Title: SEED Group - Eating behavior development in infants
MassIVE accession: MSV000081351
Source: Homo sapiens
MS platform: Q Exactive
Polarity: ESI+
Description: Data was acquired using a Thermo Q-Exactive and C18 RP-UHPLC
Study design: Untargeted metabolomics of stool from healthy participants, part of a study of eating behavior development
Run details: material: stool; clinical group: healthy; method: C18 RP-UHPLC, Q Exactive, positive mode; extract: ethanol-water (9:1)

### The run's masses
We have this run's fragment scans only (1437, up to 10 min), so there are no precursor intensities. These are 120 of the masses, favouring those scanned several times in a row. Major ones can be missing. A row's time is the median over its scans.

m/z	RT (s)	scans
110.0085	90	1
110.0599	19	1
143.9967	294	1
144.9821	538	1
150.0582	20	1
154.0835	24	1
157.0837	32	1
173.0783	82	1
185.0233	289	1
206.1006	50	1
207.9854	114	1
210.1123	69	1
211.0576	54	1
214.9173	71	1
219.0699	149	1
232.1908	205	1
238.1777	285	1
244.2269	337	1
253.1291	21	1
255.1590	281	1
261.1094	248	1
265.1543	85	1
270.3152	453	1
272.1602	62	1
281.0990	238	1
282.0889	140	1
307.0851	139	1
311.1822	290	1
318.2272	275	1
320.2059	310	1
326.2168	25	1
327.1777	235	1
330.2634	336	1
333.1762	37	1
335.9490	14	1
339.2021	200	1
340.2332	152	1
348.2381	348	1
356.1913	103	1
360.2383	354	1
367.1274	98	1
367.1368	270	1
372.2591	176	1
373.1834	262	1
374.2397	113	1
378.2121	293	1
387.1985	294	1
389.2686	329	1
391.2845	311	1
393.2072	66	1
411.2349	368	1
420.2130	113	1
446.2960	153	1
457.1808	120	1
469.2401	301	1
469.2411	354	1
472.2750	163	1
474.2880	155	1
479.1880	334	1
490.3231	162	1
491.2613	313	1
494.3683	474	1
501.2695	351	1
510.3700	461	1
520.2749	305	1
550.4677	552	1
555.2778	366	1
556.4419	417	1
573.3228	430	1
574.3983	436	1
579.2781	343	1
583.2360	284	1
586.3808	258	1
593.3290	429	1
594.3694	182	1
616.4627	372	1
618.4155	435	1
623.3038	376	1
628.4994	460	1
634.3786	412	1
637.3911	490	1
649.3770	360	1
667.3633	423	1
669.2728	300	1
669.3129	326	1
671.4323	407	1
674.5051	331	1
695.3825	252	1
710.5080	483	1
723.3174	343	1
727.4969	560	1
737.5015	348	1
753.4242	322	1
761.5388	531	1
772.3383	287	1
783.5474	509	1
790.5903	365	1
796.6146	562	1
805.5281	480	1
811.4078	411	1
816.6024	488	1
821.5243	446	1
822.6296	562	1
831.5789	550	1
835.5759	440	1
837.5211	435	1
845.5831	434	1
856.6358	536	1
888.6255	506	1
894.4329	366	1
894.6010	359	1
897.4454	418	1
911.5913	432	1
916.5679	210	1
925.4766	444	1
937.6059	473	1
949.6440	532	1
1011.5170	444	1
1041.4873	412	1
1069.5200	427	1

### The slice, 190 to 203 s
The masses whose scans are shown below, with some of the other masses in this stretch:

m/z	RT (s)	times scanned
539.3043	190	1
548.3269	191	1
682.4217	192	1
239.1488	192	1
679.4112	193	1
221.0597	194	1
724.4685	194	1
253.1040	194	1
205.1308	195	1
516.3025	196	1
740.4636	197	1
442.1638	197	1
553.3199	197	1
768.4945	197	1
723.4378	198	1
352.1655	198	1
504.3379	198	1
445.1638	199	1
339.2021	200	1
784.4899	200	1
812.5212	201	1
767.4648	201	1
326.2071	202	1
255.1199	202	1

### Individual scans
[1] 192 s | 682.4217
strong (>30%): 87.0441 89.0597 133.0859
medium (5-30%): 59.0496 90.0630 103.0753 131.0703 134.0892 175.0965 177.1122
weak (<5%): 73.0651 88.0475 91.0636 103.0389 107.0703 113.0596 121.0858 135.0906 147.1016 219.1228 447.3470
Ion C29H64NO16+, likely [M+NH4]+ of C29H60O16; structure open.
Annotated peaks:
  177.1122 C8H17O4+
  175.0965 C8H15O4+
  131.0703 C6H11O3+
  103.0753 C5H11O2+
  89.0597 C4H9O2+
  87.0441 C4H7O2+
  59.0496 C3H7O+

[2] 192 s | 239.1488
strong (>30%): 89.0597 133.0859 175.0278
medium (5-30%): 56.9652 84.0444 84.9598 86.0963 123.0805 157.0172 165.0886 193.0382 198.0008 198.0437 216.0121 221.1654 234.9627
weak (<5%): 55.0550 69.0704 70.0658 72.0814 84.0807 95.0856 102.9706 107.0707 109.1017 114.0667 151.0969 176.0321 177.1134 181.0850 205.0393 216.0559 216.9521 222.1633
Tentatively pentaethylene glycol, OCCOCCOCCOCCOCCO or a related isomer (C10H22O6, [M+H]+).

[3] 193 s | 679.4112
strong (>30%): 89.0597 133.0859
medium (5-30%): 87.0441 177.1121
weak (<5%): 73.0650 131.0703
Likely HO-PEG15-OH, OCCOCCOCCOCCOCCOCCOCCOCCOCCOCCOCCOCCOCCOCCOCCO (C30H62O16, [M+H]+). Likely class: Organooxygen compounds.
Possible structures for C30H62O16 [M+H]+ (probability):
  HO-PEG15-OH, OCCOCCOCCOCCOCCOCCOCCOCCOCCOCCOCCOCCOCCOCCOCCO (0.86)
  not listed (0.14)
Annotated peaks:
  177.1121 C8H17O4+ (piece *CCOCCOCCOCCO)
  89.0597 C4H9O2+ (piece *CCOCCO)
  87.0441 C4H7O2+

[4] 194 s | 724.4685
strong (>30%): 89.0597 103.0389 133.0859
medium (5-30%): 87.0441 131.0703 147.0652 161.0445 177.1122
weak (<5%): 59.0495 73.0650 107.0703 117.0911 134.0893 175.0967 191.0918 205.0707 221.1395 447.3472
Best ion formula, uncertain: C32H70NO16+.
Annotated peaks:
  205.0707 C8H13O6+
  177.1122 C8H17O4+
  175.0967 C8H15O4+
  161.0445 C6H9O5+
  147.0652 C6H11O4+
  131.0703 C6H11O3+
  103.0389 C4H7O3+
  89.0597 C4H9O2+
  87.0441 C4H7O2+

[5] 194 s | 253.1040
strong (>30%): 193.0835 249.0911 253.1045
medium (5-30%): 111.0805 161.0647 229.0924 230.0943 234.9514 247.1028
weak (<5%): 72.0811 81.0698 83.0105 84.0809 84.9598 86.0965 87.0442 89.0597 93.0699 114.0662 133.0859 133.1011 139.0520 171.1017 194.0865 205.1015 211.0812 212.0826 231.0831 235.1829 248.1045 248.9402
Ion C11H18NaO5+, likely [M+Na]+ of C11H18O5; structure open.

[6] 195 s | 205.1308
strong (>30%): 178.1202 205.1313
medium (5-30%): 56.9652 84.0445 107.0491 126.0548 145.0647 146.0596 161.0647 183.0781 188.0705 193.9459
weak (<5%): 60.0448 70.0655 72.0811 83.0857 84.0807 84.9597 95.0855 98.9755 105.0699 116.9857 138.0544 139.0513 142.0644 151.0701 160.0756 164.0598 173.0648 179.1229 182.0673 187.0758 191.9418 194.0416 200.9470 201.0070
Composition C10H18N2NaO+; not identified further. A better scan would help confirm this.
Annotated peaks:
  205.1313 C10H18N2NaO+ (precursor)
  178.1202 C9H17NNaO+
  107.0491 C7H7O+
  84.0807 C5H10N+
  84.0445 C4H6NO+
  72.0811 C4H10N+
  60.0448 C2H6NO+

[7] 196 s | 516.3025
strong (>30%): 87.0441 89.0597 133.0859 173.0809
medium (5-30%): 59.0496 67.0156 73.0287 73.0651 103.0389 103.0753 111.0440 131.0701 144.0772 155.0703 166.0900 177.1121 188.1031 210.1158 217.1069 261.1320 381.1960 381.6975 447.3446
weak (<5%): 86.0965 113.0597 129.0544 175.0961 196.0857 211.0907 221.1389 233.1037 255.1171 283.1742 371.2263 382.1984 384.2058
Ion C22H46NO12+, likely [M+NH4]+ of C22H42O12; structure open.
Possible structures for C22H42O12 [M+NH4]+ (probability):
  O=C(O)CCCCC(=O)OCCOCCOCCOCCOCCOCCOCCOCCO (0.49)
  not listed (0.51)
Annotated peaks:
  371.2263 C16H35O9+
  283.1742 C12H27O7+
  255.1171 C20H15+
  217.1069 C10H17O5+
  177.1121 C8H17O4+
  173.0809 C8H13O4+
  155.0703 C8H11O3+
  131.0701 C6H11O3+
  113.0597 C6H9O2+
  111.0440 C6H7O2+
  103.0753 C5H11O2+
  103.0389 C4H7O3+
  89.0597 C4H9O2+
  87.0441 C4H7O2+
  73.0651 C4H9O+
  73.0287 C3H5O2+
  59.0496 C3H7O+

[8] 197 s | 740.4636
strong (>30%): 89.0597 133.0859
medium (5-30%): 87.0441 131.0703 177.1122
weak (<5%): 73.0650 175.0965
Likely HO-PEG16-OH, OCCOCCOCCOCCOCCOCCOCCOCCOCCOCCOCCOCCOCCOCCOCCOCCO (C32H66O17, [M+NH4]+).
Possible structures for C32H66O17 [M+NH4]+ (probability):
  HO-PEG16-OH, OCCOCCOCCOCCOCCOCCOCCOCCOCCOCCOCCOCCOCCOCCOCCOCCO (0.84)
  not listed (0.16)
Annotated peaks:
  177.1122 C8H17O4+ (piece *CCOCCOCCOCCO)
  131.0703 C6H11O3+
  89.0597 C4H9O2+ (piece *CCOCCO)
  87.0441 C4H7O2+

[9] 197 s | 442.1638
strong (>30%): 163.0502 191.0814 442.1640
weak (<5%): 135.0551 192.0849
Tentatively O=c1[nH]c2cc(O)ccc2n1CCCN1CCC(n2c(=O)[nH]c3cc(Cl)ccc32)CC1 or a related isomer (C22H24ClN5O3, [M+H]+).
Possible structures for C22H24ClN5O3 [M+H]+ (probability):
  O=c1[nH]c2cc(O)ccc2n1CCCN1CCC(n2c(=O)[nH]c3cc(Cl)ccc32)CC1 (0.39)
  O=c1[nH]c2ccc(O)cc2n1CCCN1CCC(n2c(=O)[nH]c3cc(Cl)ccc32)CC1 (0.21)
  O=c1[nH]c2cccc(O)c2n1CCCN1CCC(n2c(=O)[nH]c3cc(Cl)ccc32)CC1 (0.10)
  not listed (0.30)
Annotated peaks:
  442.1640 C22H25ClN5O3+ (precursor)
  191.0814 C10H11N2O2+
  163.0502 C8H7N2O2+

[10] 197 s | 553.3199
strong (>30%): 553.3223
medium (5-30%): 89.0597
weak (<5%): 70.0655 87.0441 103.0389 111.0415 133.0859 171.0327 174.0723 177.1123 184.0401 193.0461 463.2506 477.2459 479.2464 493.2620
By mass alone: 103.0389 C4H7O3+, 89.0597 C4H9O2+, 87.0441 C4H7O2+, 70.0655 C4H8N+.

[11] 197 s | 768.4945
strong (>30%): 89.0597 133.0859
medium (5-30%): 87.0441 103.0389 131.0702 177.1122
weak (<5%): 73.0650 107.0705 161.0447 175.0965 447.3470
Ion C34H74NO17+, likely [M+NH4]+ of C34H70O17; structure open.
Possible structures for C34H70O17 [M+NH4]+ (probability):
  CCC(CO)(COCCOCCOCCOCCOCCOCCOCCO)COCCOCCOCCOCCOCCOCCOCCO (in silico) (0.07)
  CCC(COCCOCCOCCOCCO)(COCCOCCOCCOCCOCCO)COCCOCCOCCOCCOCCO (in silico) (0.04)
  not listed (0.89)
Annotated peaks:
  177.1122 C8H17O4+
  175.0965 C8H15O4+
  131.0702 C6H11O3+
  103.0389 C4H7O3+
  89.0597 C4H9O2+
  87.0441 C4H7O2+

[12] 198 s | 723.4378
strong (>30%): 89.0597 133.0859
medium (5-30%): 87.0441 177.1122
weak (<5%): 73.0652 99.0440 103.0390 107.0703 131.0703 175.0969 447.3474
Comes out with scan 8, and together they fit one molecule, C32H66O17, as [M+NH4]+ there and [M+H]+ here. C32H66O17, seen as [M+H]+; assigned to HO-PEG16-OH, OCCOCCOCCOCCOCCOCCOCCOCCOCCOCCOCCOCCOCCOCCOCCOCCO.
Possible structures for C32H66O17 [M+H]+ (probability):
  HO-PEG16-OH, OCCOCCOCCOCCOCCOCCOCCOCCOCCOCCOCCOCCOCCOCCOCCOCCO (0.95)
  not listed (0.05)
Annotated peaks:
  177.1122 C8H17O4+ (piece *CCOCCOCCOCCO)
  131.0703 C6H11O3+
  89.0597 C4H9O2+ (piece *CCOCCO)
  87.0441 C4H7O2+

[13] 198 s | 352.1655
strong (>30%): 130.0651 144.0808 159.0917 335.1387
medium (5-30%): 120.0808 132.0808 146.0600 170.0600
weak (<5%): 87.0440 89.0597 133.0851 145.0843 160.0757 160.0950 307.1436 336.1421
[M+H]+ of Trp-Phe (C20H21N3O3); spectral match. NC(Cc1c[nH]c2ccccc12)C(=O)NC(Cc1ccccc1)C(=O)O.
Annotated peaks:
  335.1387 C20H19N2O3+
  307.1436 C19H19N2O2+
  170.0600 C11H8NO+
  160.0757 C10H10NO+
  159.0917 C10H11N2+ tryptophan immonium
  146.0600 C9H8NO+
  144.0808 C10H10N+
  132.0808 C9H10N+ (piece *Cc1c[nH]c2ccccc12)
  130.0651 C9H8N+ indolylmethyl (quinolinium)
  120.0808 C8H10N+ phenylalanine immonium

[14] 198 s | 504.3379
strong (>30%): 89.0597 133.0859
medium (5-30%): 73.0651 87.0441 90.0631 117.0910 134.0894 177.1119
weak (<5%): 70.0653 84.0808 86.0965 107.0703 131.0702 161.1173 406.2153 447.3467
[M+NH4]+ of C22H46O11; best candidate, uncertain: CCOCCOCCOCCOCCOCCOCCOCCOCCOCCOCCO.
Possible structures for C22H46O11 [M+NH4]+ (probability):
  CCOCCOCCOCCOCCOCCOCCOCCOCCOCCOCCO (0.60)
  not listed (0.40)
Annotated peaks:
  177.1119 C8H17O4+
  117.0910 C6H13O2+
  89.0597 C4H9O2+
  87.0441 C4H7O2+
  73.0651 C4H9O+

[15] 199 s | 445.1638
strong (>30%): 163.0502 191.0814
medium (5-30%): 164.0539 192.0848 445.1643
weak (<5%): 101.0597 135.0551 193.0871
Tentative formulas, best first: C22H26ClN4O4+ 0.21.

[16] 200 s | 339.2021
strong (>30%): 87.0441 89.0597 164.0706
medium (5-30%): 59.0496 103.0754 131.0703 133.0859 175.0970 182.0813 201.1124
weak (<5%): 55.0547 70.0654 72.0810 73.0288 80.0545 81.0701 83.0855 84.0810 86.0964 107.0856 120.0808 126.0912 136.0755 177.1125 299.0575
Ion C15H31O8+, likely [M+H]+ of C15H30O8; structure open. A better scan would help confirm this.
Possible structures for C15H30O8 [M+H]+ (probability):
  COCCOCCOCCOCCOCCOCCC(=O)OC (0.26)
  not listed (0.74)
Annotated peaks:
  177.1125 C8H17O4+
  175.0970 C8H15O4+
  131.0703 C6H11O3+
  103.0754 C5H11O2+
  89.0597 C4H9O2+
  87.0441 C4H7O2+
  73.0288 C3H5O2+
  59.0496 C3H7O+

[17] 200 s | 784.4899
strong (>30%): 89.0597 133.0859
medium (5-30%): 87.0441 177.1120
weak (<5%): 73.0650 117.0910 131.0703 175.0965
Likely HO-PEG17-OH, OCCOCCOCCOCCOCCOCCOCCOCCOCCOCCOCCOCCOCCOCCOCCOCCOCCO (C34H70O18, [M+NH4]+). Likely class: Organooxygen compounds.
Possible structures for C34H70O18 [M+NH4]+ (probability):
  HO-PEG17-OH, OCCOCCOCCOCCOCCOCCOCCOCCOCCOCCOCCOCCOCCOCCOCCOCCOCCO (0.87)
  not listed (0.13)
Annotated peaks:
  177.1120 C8H17O4+ (piece *CCOCCOCCOCCO)
  131.0703 C6H11O3+
  89.0597 C4H9O2+ (piece *CCOCCO)
  87.0441 C4H7O2+

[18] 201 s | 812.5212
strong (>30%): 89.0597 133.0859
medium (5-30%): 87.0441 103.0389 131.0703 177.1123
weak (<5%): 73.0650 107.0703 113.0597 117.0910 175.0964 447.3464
Ion C36H78NO18+, likely [M+NH4]+ of C36H74O18; structure open. A better scan would help confirm this.
Possible structures for C36H74O18 [M+NH4]+ (probability):
  CCC(COCCOCCOCCOCCOCCO)(COCCOCCOCCOCCOCCO)COCCOCCOCCOCCOCCO (0.29)
  CCC(COCCOCCOCCOCCO)(COCCOCCOCCOCCO)COCCOCCOCCOCCOCCOCCOCCO (in silico) (0.04)
  CCC(CO)(COCCOCCOCCOCCOCCOCCOCCO)COCCOCCOCCOCCOCCOCCOCCOCCO (in silico) (0.03)
  not listed (0.64)
Annotated peaks:
  177.1123 C8H17O4+
  131.0703 C6H11O3+
  103.0389 C4H7O3+
  89.0597 C4H9O2+
  87.0441 C4H7O2+

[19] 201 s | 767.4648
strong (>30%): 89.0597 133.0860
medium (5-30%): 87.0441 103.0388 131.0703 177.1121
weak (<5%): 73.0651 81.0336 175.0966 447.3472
Elutes with scan 17, and the two masses fit one molecule, C34H70O18, as [M+NH4]+ there and [M+H]+ here. Likely HO-PEG17-OH, OCCOCCOCCOCCOCCOCCOCCOCCOCCOCCOCCOCCOCCOCCOCCOCCOCCO (C34H70O18, [M+H]+). Likely class: Organooxygen compounds.
Possible structures for C34H70O18 [M+H]+ (probability):
  HO-PEG17-OH, OCCOCCOCCOCCOCCOCCOCCOCCOCCOCCOCCOCCOCCOCCOCCOCCOCCO (0.80)
  not listed (0.20)
Annotated peaks:
  177.1121 C8H17O4+ (piece *CCOCCOCCOCCO)
  131.0703 C6H11O3+
  103.0388 C4H7O3+
  89.0597 C4H9O2+ (piece *CCOCCO)
  87.0441 C4H7O2+

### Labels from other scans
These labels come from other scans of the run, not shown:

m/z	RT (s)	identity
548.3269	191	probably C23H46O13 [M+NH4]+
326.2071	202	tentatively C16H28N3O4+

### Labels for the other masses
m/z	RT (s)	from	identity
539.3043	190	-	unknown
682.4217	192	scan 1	probably C29H60O16 [M+NH4]+, in a PEG-type series, so probably a contaminant
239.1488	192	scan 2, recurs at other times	tentatively pentaethylene glycol or an isomer, C10H22O6 [M+H]+, usually a lab contaminant (perhaps background, or a peak's tail)
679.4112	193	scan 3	likely HO-PEG15-OH, C30H62O16 [M+H]+, usually a lab contaminant
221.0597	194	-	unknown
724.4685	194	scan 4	tentatively C32H70NO16+, in a PEG-type series, so probably a contaminant
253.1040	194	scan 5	probably C11H18O5 [M+Na]+
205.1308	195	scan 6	probably C10H18N2NaO+
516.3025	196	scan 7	probably C22H42O12 [M+NH4]+
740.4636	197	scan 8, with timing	probably [M+NH4]+ of the molecule that gives 723.4378 (HO-PEG16-OH), usually a lab contaminant
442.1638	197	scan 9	tentatively O=c1[nH]c2cc(O)ccc2n1CCCN1CCC(n2c(=O)[nH]c3cc(Cl)ccc32)CC1 or an isomer, C22H24ClN5O3 [M+H]+
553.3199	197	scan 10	unknown
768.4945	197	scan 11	probably C34H70O17 [M+NH4]+, in a PEG-type series, so probably a contaminant
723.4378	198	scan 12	HO-PEG16-OH, C32H66O17 [M+H]+, usually a lab contaminant
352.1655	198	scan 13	putatively Trp-Phe, C20H21N3O3 [M+H]+
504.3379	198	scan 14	tentatively CCOCCOCCOCCOCCOCCOCCOCCOCCOCCOCCO, C22H46O11 [M+NH4]+, usually a lab contaminant
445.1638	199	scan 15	unknown
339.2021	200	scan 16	probably C15H30O8 [M+H]+
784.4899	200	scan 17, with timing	probably [M+NH4]+ of the molecule that gives 767.4648 (likely HO-PEG17-OH), usually a lab contaminant
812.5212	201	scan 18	probably C36H74O18 [M+NH4]+, in a PEG-type series, so probably a contaminant
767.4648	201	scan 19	likely HO-PEG17-OH, C34H70O18 [M+H]+, usually a lab contaminant
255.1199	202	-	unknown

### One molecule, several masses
- At 198 s, 2 masses probably come from one molecule, HO-PEG16-OH (C32H66O17), usually a lab contaminant: 723.4378 [M+H]+ and 740.4636 [M+NH4]+.
- At 201 s, 2 masses probably come from one molecule, likely HO-PEG17-OH (C34H70O18), usually a lab contaminant: 767.4648 [M+H]+ and 784.4899 [M+NH4]+.